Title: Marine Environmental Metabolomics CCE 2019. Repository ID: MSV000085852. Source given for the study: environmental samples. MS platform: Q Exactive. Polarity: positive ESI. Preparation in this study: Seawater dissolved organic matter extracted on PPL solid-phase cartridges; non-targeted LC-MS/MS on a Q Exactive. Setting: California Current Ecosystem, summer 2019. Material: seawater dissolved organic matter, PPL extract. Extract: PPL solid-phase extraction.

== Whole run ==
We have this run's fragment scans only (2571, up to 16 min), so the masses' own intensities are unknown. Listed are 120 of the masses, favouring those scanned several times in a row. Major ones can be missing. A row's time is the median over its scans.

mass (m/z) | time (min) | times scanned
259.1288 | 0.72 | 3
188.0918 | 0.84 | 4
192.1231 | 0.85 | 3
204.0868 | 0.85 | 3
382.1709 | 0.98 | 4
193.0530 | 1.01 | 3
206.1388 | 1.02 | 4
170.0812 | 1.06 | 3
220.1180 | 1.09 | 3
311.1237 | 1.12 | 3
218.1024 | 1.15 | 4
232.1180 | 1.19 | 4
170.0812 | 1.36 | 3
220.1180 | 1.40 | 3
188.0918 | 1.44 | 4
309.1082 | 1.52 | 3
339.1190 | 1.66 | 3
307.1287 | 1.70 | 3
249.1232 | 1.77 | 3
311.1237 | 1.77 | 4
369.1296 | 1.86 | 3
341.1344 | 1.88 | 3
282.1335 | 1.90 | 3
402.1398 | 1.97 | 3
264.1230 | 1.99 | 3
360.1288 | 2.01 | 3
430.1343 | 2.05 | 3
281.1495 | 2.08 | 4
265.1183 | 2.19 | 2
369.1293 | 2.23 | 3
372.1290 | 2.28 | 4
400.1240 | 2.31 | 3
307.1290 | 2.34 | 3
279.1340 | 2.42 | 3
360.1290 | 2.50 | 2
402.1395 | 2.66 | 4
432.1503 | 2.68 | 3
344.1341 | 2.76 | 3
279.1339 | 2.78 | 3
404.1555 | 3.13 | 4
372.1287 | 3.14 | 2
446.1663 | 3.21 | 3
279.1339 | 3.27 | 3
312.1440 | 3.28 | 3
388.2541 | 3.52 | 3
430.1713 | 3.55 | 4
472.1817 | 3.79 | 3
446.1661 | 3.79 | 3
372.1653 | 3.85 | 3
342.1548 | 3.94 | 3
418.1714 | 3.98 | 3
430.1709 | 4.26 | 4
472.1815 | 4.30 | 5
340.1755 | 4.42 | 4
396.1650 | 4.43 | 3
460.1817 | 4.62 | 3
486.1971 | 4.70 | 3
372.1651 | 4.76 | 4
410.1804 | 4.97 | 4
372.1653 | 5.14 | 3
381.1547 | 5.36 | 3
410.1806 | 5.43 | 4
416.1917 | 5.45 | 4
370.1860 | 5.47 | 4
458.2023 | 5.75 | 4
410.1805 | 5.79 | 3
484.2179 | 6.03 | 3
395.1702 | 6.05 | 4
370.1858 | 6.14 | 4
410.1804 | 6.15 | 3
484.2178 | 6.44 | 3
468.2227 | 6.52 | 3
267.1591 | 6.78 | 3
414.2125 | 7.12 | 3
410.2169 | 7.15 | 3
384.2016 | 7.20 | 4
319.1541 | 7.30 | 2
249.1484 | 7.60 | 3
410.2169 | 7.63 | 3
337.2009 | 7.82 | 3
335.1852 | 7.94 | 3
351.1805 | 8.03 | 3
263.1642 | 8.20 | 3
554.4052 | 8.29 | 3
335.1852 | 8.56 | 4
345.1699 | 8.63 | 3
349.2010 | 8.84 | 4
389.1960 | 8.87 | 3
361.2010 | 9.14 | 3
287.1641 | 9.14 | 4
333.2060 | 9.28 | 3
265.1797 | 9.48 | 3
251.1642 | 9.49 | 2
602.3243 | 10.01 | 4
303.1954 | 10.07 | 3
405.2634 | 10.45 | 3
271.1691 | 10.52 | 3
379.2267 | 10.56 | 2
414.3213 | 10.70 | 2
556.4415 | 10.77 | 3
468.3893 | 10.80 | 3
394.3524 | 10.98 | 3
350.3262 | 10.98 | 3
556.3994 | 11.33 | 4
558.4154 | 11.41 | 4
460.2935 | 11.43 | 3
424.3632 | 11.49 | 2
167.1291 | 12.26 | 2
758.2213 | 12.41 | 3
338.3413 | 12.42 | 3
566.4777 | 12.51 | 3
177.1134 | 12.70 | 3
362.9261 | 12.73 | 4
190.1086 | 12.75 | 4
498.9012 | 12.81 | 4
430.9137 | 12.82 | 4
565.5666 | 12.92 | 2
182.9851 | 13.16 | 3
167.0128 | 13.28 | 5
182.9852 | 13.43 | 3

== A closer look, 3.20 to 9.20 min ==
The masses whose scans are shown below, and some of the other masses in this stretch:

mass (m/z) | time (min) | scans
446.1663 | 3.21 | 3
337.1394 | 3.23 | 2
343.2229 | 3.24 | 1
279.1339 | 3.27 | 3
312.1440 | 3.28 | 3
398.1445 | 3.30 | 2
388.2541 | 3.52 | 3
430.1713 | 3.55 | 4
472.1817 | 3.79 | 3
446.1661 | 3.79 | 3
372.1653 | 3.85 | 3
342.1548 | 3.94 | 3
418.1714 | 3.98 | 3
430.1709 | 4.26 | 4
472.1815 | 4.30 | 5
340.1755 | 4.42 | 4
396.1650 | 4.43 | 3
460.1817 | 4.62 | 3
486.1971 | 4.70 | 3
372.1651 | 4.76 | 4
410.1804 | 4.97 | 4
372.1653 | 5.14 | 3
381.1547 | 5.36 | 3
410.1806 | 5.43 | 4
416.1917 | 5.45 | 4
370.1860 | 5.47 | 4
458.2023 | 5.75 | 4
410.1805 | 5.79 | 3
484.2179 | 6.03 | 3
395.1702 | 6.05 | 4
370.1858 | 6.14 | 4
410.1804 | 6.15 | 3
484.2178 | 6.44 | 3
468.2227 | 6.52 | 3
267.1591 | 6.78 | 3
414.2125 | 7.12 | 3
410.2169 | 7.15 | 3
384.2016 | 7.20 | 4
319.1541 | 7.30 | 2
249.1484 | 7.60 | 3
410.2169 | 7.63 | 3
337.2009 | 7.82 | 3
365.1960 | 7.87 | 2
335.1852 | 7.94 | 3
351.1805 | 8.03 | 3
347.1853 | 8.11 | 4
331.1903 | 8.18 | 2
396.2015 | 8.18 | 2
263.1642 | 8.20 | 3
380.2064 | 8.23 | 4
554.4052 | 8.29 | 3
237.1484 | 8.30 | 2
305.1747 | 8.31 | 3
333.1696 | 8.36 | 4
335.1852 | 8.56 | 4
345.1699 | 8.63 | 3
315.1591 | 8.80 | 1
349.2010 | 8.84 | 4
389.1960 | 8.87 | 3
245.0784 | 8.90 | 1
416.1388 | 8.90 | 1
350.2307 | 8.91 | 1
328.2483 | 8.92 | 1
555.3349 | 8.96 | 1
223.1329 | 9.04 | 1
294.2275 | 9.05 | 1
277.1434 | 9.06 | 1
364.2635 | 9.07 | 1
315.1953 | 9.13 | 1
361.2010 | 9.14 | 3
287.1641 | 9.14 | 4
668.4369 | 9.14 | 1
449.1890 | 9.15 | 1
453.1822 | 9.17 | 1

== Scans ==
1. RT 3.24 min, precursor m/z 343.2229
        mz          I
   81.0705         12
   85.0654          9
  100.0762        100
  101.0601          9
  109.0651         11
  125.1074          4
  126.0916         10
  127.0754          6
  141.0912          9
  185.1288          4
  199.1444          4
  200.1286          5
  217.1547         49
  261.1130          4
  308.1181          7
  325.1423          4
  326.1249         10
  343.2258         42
Best ion formula, uncertain: C17H31N2O5+. The call may need more than this one scan.
Peaks: m/z 343.2258 C17H31N2O5+ precursor | m/z 217.1547 C10H21N2O3+ | m/z 200.1286 C10H18NO3+ | m/z 199.1444 C10H19N2O2+ | m/z 185.1288 C9H17N2O2+ | m/z 141.0912 C8H13O2+ | m/z 127.0754 C7H11O2+ | m/z 126.0916 C7H12NO+ | m/z 125.1074 C7H13N2+ | m/z 109.0651 C7H9O+ | m/z 101.0601 C5H9O2+ | m/z 100.0762 C5H10NO+ | m/z 85.0654 C5H9O+ | m/z 81.0705 C6H9+

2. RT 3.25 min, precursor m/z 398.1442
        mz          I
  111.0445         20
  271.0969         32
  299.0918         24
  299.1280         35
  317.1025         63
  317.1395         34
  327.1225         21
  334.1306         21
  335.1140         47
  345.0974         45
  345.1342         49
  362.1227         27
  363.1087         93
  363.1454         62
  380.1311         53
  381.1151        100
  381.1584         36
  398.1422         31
The ion is C18H24NO9+.
Peaks: m/z 398.1422 C18H24NO9+ precursor | m/z 363.1087 C18H19O8+ (H2O + NH3 lost) | m/z 345.0974 C18H17O7+ (2 H2O + NH3 lost) | m/z 335.1140 C17H19O7+ (CH5NO2 lost) | m/z 334.1306 C17H20NO6+ (CH2O2 + H2O lost) | m/z 317.1025 C17H17O6+ | m/z 299.0918 C17H15O5+ | m/z 271.0969 C16H15O4+ | m/z 111.0445 C6H7O2+

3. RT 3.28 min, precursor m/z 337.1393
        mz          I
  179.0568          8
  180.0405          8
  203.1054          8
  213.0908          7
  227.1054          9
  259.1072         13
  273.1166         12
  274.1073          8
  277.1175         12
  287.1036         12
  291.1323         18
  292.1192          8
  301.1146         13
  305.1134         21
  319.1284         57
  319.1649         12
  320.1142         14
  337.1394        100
Best ion formula, uncertain: C16H21N2O6+.

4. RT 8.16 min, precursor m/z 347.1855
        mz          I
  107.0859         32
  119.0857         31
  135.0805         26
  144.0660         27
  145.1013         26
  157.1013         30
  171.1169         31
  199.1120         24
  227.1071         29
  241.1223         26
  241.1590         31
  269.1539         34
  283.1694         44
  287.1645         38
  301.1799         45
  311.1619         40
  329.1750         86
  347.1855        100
The ion is C20H27O5+.
Peaks: m/z 347.1855 C20H27O5+ precursor | m/z 329.1750 C20H25O4+ (H2O lost) | m/z 301.1799 C19H25O3+ (CH2O2 lost) | m/z 287.1645 C18H23O3+ (C2H4O2 lost) | m/z 283.1694 C19H23O2+ (CH2O2 + H2O lost) | m/z 269.1539 C18H21O2+ (C2H6O3 lost) | m/z 241.1590 C17H21O+ | m/z 241.1223 C16H17O2+ | m/z 227.1071 C15H15O2+ | m/z 199.1120 C14H15O+ | m/z 171.1169 C13H15+ | m/z 135.0805 C9H11O+ | m/z 119.0857 C9H11+ | m/z 107.0859 C8H11+

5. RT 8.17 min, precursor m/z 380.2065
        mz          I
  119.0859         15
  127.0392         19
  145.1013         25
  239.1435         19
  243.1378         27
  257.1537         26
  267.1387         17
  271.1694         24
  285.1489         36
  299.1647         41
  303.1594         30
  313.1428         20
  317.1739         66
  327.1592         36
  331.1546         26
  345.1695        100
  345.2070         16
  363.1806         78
Ion C20H30NO6+, likely [M+NH4]+ of C20H26O6; structure open.
Peaks: m/z 363.1806 C20H27O6+ (NH3 lost) | m/z 345.1695 C20H25O5+ (H2O + NH3 lost) | m/z 331.1546 C19H23O5+ | m/z 327.1592 C20H23O4+ (2 H2O + NH3 lost) | m/z 303.1594 C18H23O4+ (C2H7NO2 lost) | m/z 299.1647 C19H23O3+ | m/z 285.1489 C18H21O3+ | m/z 271.1694 C18H23O2+ | m/z 267.1387 C18H19O2+ | m/z 257.1537 C17H21O2+ | m/z 243.1378 C16H19O2+ | m/z 239.1435 C17H19O+ | m/z 127.0392 C6H7O3+ | m/z 119.0859 C9H11+

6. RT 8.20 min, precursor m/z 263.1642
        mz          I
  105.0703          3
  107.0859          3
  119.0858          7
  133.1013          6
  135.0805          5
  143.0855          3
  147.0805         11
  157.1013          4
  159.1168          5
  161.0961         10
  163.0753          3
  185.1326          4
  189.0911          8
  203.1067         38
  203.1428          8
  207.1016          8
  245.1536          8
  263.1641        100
The ion is C16H23O3+.
Peaks: m/z 263.1641 C16H23O3+ precursor | m/z 245.1536 C16H21O2+ (H2O lost) | m/z 207.1016 C12H15O3+ (C4H8 lost) | m/z 203.1428 C14H19O+ (C2H4O2 lost) | m/z 203.1067 C13H15O2+ (C3H8O lost) | m/z 189.0911 C12H13O2+ (C4H10O lost) | m/z 185.1326 C14H17+ (C2H6O3 lost) | m/z 163.0753 C10H11O2+ | m/z 161.0961 C11H13O+ | m/z 159.1168 C12H15+ | m/z 147.0805 C10H11O+ | m/z 143.0855 C11H11+ | m/z 135.0805 C9H11O+ | m/z 119.0858 C9H11+ | m/z 107.0859 C8H11+ | m/z 105.0703 C8H9+

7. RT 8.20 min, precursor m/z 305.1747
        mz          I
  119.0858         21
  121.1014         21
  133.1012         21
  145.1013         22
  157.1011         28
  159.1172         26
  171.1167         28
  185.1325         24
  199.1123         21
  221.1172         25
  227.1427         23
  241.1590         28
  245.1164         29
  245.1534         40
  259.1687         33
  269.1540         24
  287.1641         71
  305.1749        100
The ion is C18H25O4+.
Peaks: m/z 305.1749 C18H25O4+ precursor | m/z 287.1641 C18H23O3+ (H2O lost) | m/z 269.1540 C18H21O2+ (2 H2O lost) | m/z 245.1534 C16H21O2+ (C2H4O2 lost) | m/z 241.1590 C17H21O+ (CH2O2 + H2O lost) | m/z 227.1427 C16H19O+ (C2H6O3 lost) | m/z 221.1172 C13H17O3+ (C5H8O lost) | m/z 199.1123 C14H15O+ | m/z 185.1325 C14H17+ | m/z 171.1167 C13H15+ | m/z 159.1172 C12H15+ | m/z 121.1014 C9H13+ | m/z 119.0858 C9H11+

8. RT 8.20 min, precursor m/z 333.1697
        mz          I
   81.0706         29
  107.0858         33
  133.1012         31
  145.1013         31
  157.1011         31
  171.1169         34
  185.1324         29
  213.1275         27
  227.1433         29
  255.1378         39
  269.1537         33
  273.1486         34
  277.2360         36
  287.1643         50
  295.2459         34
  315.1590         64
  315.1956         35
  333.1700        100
The ion is C19H25O5+.
Peaks: m/z 333.1700 C19H25O5+ precursor | m/z 315.1590 C19H23O4+ (H2O lost) | m/z 287.1643 C18H23O3+ (CH2O2 lost) | m/z 273.1486 C17H21O3+ (C2H4O2 lost) | m/z 269.1537 C18H21O2+ (CH2O2 + H2O lost) | m/z 255.1378 C17H19O2+ (C2H6O3 lost) | m/z 227.1433 C16H19O+ | m/z 213.1275 C15H17O+ | m/z 185.1324 C14H17+ | m/z 171.1169 C13H15+ | m/z 107.0858 C8H11+ | m/z 81.0706 C6H9+

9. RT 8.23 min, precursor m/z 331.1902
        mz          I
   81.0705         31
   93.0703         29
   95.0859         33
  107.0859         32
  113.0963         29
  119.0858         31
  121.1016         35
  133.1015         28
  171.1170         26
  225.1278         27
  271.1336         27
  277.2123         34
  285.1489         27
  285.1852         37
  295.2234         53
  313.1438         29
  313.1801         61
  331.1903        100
The ion is C20H27O4+.
Peaks: m/z 331.1903 C20H27O4+ precursor | m/z 313.1801 C20H25O3+ (H2O lost) | m/z 285.1852 C19H25O2+ (CH2O2 lost) | m/z 285.1489 C18H21O3+ (C2H6O lost) | m/z 271.1336 C17H19O3+ (C3H8O lost) | m/z 225.1278 C16H17O+ | m/z 171.1170 C13H15+ | m/z 121.1016 C9H13+ | m/z 119.0858 C9H11+ | m/z 113.0963 C7H13O+ | m/z 107.0859 C8H11+ | m/z 95.0859 C7H11+ | m/z 93.0703 C7H9+ | m/z 81.0705 C6H9+

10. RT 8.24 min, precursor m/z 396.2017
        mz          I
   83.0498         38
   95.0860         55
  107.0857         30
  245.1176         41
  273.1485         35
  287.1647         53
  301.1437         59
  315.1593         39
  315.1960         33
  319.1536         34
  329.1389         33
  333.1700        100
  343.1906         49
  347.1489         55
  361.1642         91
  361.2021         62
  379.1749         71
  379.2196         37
Ion C20H30NO7+, likely [M+NH4]+ of C20H26O7; structure open.
Peaks: m/z 379.1749 C20H27O7+ (NH3 lost) | m/z 347.1489 C19H23O6+ | m/z 333.1700 C19H25O5+ (CH5NO2 lost) | m/z 329.1389 C19H21O5+ | m/z 315.1593 C19H23O4+ | m/z 301.1437 C18H21O4+ | m/z 287.1647 C18H23O3+ | m/z 273.1485 C17H21O3+ | m/z 245.1176 C15H17O3+ | m/z 107.0857 C8H11+ | m/z 95.0860 C7H11+ | m/z 83.0498 C5H7O+

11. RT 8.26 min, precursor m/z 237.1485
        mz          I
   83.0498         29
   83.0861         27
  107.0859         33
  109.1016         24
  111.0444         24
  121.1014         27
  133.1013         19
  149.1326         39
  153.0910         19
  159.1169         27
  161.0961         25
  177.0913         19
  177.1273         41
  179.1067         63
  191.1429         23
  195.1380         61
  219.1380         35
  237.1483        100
Ion C14H21O3+, likely [M+H]+ of C14H20O3; structure open.
Peaks: m/z 237.1483 C14H21O3+ precursor | m/z 219.1380 C14H19O2+ (H2O lost) | m/z 195.1380 C12H19O2+ (C2H2O lost) | m/z 191.1429 C13H19O+ (CH2O2 lost) | m/z 179.1067 C11H15O2+ (C3H6O lost) | m/z 177.1273 C12H17O+ (C2H4O2 lost) | m/z 177.0913 C11H13O2+ (C3H8O lost) | m/z 161.0961 C11H13O+ (C3H8O2 lost) | m/z 159.1169 C12H15+ (C2H6O3 lost) | m/z 153.0910 C9H13O2+ (C5H8O lost) | m/z 149.1326 C11H17+ (C3H4O3 lost) | m/z 121.1014 C9H13+ | m/z 111.0444 C6H7O2+ | m/z 109.1016 C8H13+ | m/z 107.0859 C8H11+ | m/z 83.0861 C6H11+ | m/z 83.0498 C5H7O+

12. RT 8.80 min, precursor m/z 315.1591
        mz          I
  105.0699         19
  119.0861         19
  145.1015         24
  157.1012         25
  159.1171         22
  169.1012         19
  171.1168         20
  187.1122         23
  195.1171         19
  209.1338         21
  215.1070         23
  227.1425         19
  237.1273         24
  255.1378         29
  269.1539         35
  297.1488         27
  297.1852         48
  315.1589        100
The ion is C19H23O4+.
Peaks: m/z 315.1589 C19H23O4+ precursor | m/z 297.1488 C19H21O3+ (H2O lost) | m/z 269.1539 C18H21O2+ (CH2O2 lost) | m/z 255.1378 C17H19O2+ (C2H4O2 lost) | m/z 237.1273 C17H17O+ (C2H6O3 lost) | m/z 215.1070 C14H15O2+ | m/z 209.1338 C16H17+ | m/z 195.1171 C15H15+ | m/z 187.1122 C13H15O+ | m/z 171.1168 C13H15+ | m/z 169.1012 C13H13+ | m/z 159.1171 C12H15+ | m/z 119.0861 C9H11+ | m/z 105.0699 C8H9+

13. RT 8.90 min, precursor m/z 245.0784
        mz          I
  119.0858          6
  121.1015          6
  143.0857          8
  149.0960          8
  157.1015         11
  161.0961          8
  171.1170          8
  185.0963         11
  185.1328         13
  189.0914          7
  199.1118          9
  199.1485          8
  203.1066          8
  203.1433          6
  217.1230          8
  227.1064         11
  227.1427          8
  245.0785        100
Best ion formula, uncertain: C12H14NaO4+.
Peaks: m/z 245.0785 C12H14NaO4+ precursor | m/z 161.0961 C11H13O+ (CHNaO3 lost) | m/z 149.0960 C10H13O+ (C2HNaO3 lost) | m/z 143.0857 C11H11+ | m/z 121.1015 C9H13+ | m/z 119.0858 C9H11+

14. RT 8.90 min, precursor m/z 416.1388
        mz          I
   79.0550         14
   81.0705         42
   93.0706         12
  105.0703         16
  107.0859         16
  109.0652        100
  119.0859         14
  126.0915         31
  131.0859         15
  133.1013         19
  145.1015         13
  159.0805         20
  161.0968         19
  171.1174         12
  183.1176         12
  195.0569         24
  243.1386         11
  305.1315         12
Ion C20H28Cl2NO4+, likely [M+H]+ of C20H27Cl2NO4; structure open. This scan alone may not settle the call.
Peaks: m/z 305.1315 C18H22ClO2+ | m/z 243.1386 C16H19O2+ | m/z 195.0569 C11H12ClO+ | m/z 183.1176 C14H15+ | m/z 171.1174 C13H15+ | m/z 161.0968 C11H13O+ | m/z 159.0805 C11H11O+ | m/z 131.0859 C10H11+ | m/z 126.0915 C7H12NO+ | m/z 119.0859 C9H11+ | m/z 109.0652 C7H9O+ | m/z 107.0859 C8H11+ | m/z 105.0703 C8H9+ | m/z 93.0706 C7H9+ | m/z 81.0705 C6H9+ | m/z 79.0550 C6H7+

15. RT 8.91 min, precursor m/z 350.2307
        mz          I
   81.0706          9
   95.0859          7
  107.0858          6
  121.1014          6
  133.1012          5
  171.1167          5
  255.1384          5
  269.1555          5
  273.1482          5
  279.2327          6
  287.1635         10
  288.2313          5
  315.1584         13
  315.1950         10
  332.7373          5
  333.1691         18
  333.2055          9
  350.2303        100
Best ion formula, uncertain: C18H33NNaO4+. Another ion of the same compound would help confirm this.
Peaks: m/z 350.2303 C18H33NNaO4+ precursor | m/z 333.2055 C18H30NaO4+ (NH3 lost) | m/z 288.2313 C17H31NNaO+ (CH2O3 lost) | m/z 279.2327 C18H31O2+ (H2NNaO2 lost) | m/z 171.1167 C13H15+ | m/z 121.1014 C9H13+ | m/z 107.0858 C8H11+ | m/z 95.0859 C7H11+ | m/z 81.0706 C6H9+

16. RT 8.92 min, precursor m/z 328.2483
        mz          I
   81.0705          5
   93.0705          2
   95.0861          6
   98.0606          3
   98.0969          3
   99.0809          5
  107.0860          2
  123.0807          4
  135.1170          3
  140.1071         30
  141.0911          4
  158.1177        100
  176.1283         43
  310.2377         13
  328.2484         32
[M+H]+ of C18H33NO4; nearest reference CC(C)CC1NC(=O)CCCCCCCC(C)OC(=O)CC1O, or a close isomer.
Peaks: m/z 328.2484 C18H34NO4+ precursor | m/z 310.2377 C18H32NO3+ (H2O lost) | m/z 176.1283 C8H18NO3+ | m/z 158.1177 C8H16NO2+ | m/z 140.1071 C8H14NO+ | m/z 135.1170 C10H15+ | m/z 123.0807 C8H11O+ | m/z 107.0860 C8H11+

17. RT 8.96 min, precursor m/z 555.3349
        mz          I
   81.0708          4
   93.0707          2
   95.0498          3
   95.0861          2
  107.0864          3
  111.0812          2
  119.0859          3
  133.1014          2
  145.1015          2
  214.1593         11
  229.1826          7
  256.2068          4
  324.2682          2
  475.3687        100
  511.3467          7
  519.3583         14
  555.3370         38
Neutral losses: HPO3 to 475.3687. Tentative formulas, best first: C33H48ClN2O3+ 0.09.

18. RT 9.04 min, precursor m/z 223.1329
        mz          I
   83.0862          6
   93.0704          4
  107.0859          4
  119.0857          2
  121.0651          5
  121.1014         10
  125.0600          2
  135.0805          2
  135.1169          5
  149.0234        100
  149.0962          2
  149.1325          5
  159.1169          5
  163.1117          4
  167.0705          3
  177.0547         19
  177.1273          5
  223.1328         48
Ion C13H19O3+, likely [M+H]+ of C13H18O3; structure open. Some main peaks are unassigned, so the spectrum may be mixed.

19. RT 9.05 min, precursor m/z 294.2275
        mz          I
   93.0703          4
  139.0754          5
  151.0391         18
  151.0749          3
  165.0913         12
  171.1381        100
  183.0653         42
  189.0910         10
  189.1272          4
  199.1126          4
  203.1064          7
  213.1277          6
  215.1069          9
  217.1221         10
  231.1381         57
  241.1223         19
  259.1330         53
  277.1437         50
The ion is C14H32NO5+. Some main peaks are unassigned, so the spectrum may be mixed.

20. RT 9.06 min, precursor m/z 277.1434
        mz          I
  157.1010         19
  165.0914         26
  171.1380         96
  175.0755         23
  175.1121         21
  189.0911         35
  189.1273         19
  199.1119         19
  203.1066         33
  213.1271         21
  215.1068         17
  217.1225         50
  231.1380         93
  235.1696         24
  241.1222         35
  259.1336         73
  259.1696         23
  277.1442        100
The ion is C16H21O4+.
Peaks: m/z 277.1442 C16H21O4+ precursor | m/z 259.1336 C16H19O3+ (H2O lost) | m/z 241.1222 C16H17O2+ (2 H2O lost) | m/z 231.1380 C15H19O2+ (CH2O2 lost) | m/z 217.1225 C14H17O2+ (C2H4O2 lost) | m/z 215.1068 C14H15O2+ (C2H6O2 lost) | m/z 213.1271 C15H17O+ (CH2O2 + H2O lost) | m/z 203.1066 C13H15O2+ (C3H6O2 lost) | m/z 199.1119 C14H15O+ (C2H6O3 lost) | m/z 189.1273 C13H17O+ (C3H4O3 lost) | m/z 189.0911 C12H13O2+ (C4H8O2 lost) | m/z 175.1121 C12H15O+ | m/z 175.0755 C11H11O2+ | m/z 165.0914 C10H13O2+

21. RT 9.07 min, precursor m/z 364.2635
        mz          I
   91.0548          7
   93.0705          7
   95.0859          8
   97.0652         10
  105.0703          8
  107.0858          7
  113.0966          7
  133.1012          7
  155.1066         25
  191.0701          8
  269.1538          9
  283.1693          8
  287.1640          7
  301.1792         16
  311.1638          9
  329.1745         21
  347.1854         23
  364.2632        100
Fragments with one fitting formula: 155.1066 C9H15O2+, 113.0966 C7H13O+, 107.0858 C8H11+, 105.0703 C8H9+, 97.0652 C6H9O+, 95.0859 C7H11+, 93.0705 C7H9+, 91.0548 C7H7+.

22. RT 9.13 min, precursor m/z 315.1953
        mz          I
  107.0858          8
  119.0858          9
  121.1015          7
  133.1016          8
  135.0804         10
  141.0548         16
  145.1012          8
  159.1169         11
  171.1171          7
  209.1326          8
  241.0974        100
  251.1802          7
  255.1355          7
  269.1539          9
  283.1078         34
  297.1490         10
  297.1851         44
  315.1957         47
The ion is C20H27O3+. Some main peaks are unassigned, so the spectrum may be mixed.

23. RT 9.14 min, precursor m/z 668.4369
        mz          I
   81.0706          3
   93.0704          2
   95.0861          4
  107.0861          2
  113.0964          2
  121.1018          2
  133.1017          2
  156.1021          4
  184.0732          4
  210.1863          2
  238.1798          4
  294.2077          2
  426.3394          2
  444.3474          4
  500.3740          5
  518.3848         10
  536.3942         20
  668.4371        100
Best ion formula, uncertain: C36H62NO10+.
Peaks: m/z 668.4371 C36H62NO10+ precursor | m/z 518.3848 C31H52NO5+ | m/z 500.3740 C31H50NO4+ | m/z 444.3474 C28H46NO3+ | m/z 294.2077 C17H28NO3+ | m/z 210.1863 C13H24NO+ | m/z 156.1021 C8H14NO2+ | m/z 121.1018 C9H13+ | m/z 113.0964 C7H13O+ | m/z 107.0861 C8H11+ | m/z 95.0861 C7H11+ | m/z 93.0704 C7H9+ | m/z 81.0706 C6H9+

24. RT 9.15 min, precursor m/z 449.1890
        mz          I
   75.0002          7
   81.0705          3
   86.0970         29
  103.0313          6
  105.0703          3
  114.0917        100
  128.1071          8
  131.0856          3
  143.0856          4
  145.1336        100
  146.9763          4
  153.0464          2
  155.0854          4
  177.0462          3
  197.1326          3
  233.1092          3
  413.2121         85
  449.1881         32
Fragments with one fitting formula: 145.1336 C7H17N2O+, 128.1071 C7H14NO+, 114.0917 C6H12NO+, 86.0970 C5H12N+.

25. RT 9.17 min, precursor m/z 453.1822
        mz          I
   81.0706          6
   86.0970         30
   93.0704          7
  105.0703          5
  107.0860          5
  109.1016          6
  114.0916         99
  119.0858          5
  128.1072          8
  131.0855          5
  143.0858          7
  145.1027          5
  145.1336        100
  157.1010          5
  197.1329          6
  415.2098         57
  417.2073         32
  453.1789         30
Neutral losses: HCl to 417.2073. Fragments with one fitting formula: 145.1336 C7H17N2O+, 143.0858 C11H11+, 128.1072 C7H14NO+, 119.0858 C9H11+, 114.0916 C6H12NO+, 109.1016 C8H13+, 107.0860 C8H11+, 105.0703 C8H9+, 93.0704 C7H9+, 86.0970 C5H12N+, 81.0706 C6H9+.

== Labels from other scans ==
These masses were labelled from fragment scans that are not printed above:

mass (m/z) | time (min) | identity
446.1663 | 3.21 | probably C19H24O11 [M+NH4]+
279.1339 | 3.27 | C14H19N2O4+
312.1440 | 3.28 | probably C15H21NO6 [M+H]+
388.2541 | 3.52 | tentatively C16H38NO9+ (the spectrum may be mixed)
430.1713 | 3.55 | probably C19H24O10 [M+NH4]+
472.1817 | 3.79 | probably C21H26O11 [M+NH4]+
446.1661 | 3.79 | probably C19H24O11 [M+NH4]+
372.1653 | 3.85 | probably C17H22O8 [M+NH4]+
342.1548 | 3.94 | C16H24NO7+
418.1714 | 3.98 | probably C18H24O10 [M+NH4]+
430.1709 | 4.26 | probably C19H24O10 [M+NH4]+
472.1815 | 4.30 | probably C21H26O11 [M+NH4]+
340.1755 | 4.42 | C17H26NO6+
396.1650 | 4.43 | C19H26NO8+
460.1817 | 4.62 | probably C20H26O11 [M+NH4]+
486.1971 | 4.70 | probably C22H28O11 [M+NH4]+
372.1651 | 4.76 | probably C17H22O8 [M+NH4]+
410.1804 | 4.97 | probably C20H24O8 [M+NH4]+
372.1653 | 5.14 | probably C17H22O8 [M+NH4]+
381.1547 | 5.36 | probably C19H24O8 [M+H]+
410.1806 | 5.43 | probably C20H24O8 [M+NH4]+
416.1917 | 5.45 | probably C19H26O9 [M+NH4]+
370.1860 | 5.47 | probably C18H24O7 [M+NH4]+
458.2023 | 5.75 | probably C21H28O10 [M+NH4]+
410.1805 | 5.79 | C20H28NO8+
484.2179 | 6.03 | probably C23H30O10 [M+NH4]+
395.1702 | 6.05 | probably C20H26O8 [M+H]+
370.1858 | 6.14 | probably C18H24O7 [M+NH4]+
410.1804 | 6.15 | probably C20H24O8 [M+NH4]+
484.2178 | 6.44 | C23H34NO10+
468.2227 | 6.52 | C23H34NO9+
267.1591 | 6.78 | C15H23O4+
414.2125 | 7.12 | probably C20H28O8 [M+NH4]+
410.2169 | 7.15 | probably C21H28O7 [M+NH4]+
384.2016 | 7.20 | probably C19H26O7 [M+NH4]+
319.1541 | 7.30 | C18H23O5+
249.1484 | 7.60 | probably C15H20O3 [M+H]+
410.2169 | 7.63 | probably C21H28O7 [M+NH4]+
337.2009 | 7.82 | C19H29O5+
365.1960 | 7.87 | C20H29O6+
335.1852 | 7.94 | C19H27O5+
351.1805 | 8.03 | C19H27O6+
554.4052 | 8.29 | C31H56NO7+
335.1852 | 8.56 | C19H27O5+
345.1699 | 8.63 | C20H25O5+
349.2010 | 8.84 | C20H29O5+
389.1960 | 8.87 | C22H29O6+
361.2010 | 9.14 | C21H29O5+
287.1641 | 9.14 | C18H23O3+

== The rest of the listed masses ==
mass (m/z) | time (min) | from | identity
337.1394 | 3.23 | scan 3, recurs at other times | tentatively C16H21N2O6+ (perhaps background, or a peak's tail)
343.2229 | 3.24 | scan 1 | tentatively C17H31N2O5+
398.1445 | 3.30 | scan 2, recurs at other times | C18H24NO9+ (perhaps background, or a peak's tail)
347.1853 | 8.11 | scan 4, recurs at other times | C20H27O5+ (perhaps background, or a peak's tail)
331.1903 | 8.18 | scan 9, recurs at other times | C20H27O4+ (perhaps background, or a peak's tail)
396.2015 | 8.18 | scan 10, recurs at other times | probably C20H26O7 [M+NH4]+ (perhaps background, or a peak's tail)
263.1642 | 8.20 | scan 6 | C16H23O3+
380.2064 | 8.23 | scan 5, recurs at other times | probably C20H26O6 [M+NH4]+ (perhaps background, or a peak's tail)
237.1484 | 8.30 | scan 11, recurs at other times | probably C14H20O3 [M+H]+ (perhaps background, or a peak's tail)
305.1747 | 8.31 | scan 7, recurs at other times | C18H25O4+ (perhaps background, or a peak's tail)
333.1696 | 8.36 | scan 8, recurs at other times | C19H25O5+ (perhaps background, or a peak's tail)
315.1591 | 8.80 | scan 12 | C19H23O4+
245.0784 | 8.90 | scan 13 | tentatively C12H14NaO4+
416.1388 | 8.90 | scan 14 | probably C20H27Cl2NO4 [M+H]+
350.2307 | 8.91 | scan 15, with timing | probably [M+Na]+ of the molecule that gives 328.2483 (tentatively CC(C)CC1NC(=O)CCCCCCCC(C)OC(=O)CC1O or an isomer)
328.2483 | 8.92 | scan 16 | tentatively CC(C)CC1NC(=O)CCCCCCCC(C)OC(=O)CC1O or an isomer, C18H33NO4 [M+H]+
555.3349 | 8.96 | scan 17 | unknown
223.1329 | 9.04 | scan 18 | probably C13H18O3 [M+H]+ (the spectrum may be mixed)
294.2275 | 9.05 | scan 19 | probably C14H32NO5+ (the spectrum may be mixed)
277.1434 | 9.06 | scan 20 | C16H21O4+
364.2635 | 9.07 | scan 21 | unknown
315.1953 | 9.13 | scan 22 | probably C20H27O3+ (the spectrum may be mixed)
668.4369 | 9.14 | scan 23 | tentatively C36H62NO10+
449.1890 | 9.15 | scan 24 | unknown
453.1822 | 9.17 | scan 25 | unknown

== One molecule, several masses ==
- At 8.92 min, 2 masses probably come from one molecule, tentatively CC(C)CC1NC(=O)CCCCCCCC(C)OC(=O)CC1O or an isomer (C18H33NO4): 328.2483 [M+H]+ and 350.2307 [M+Na]+.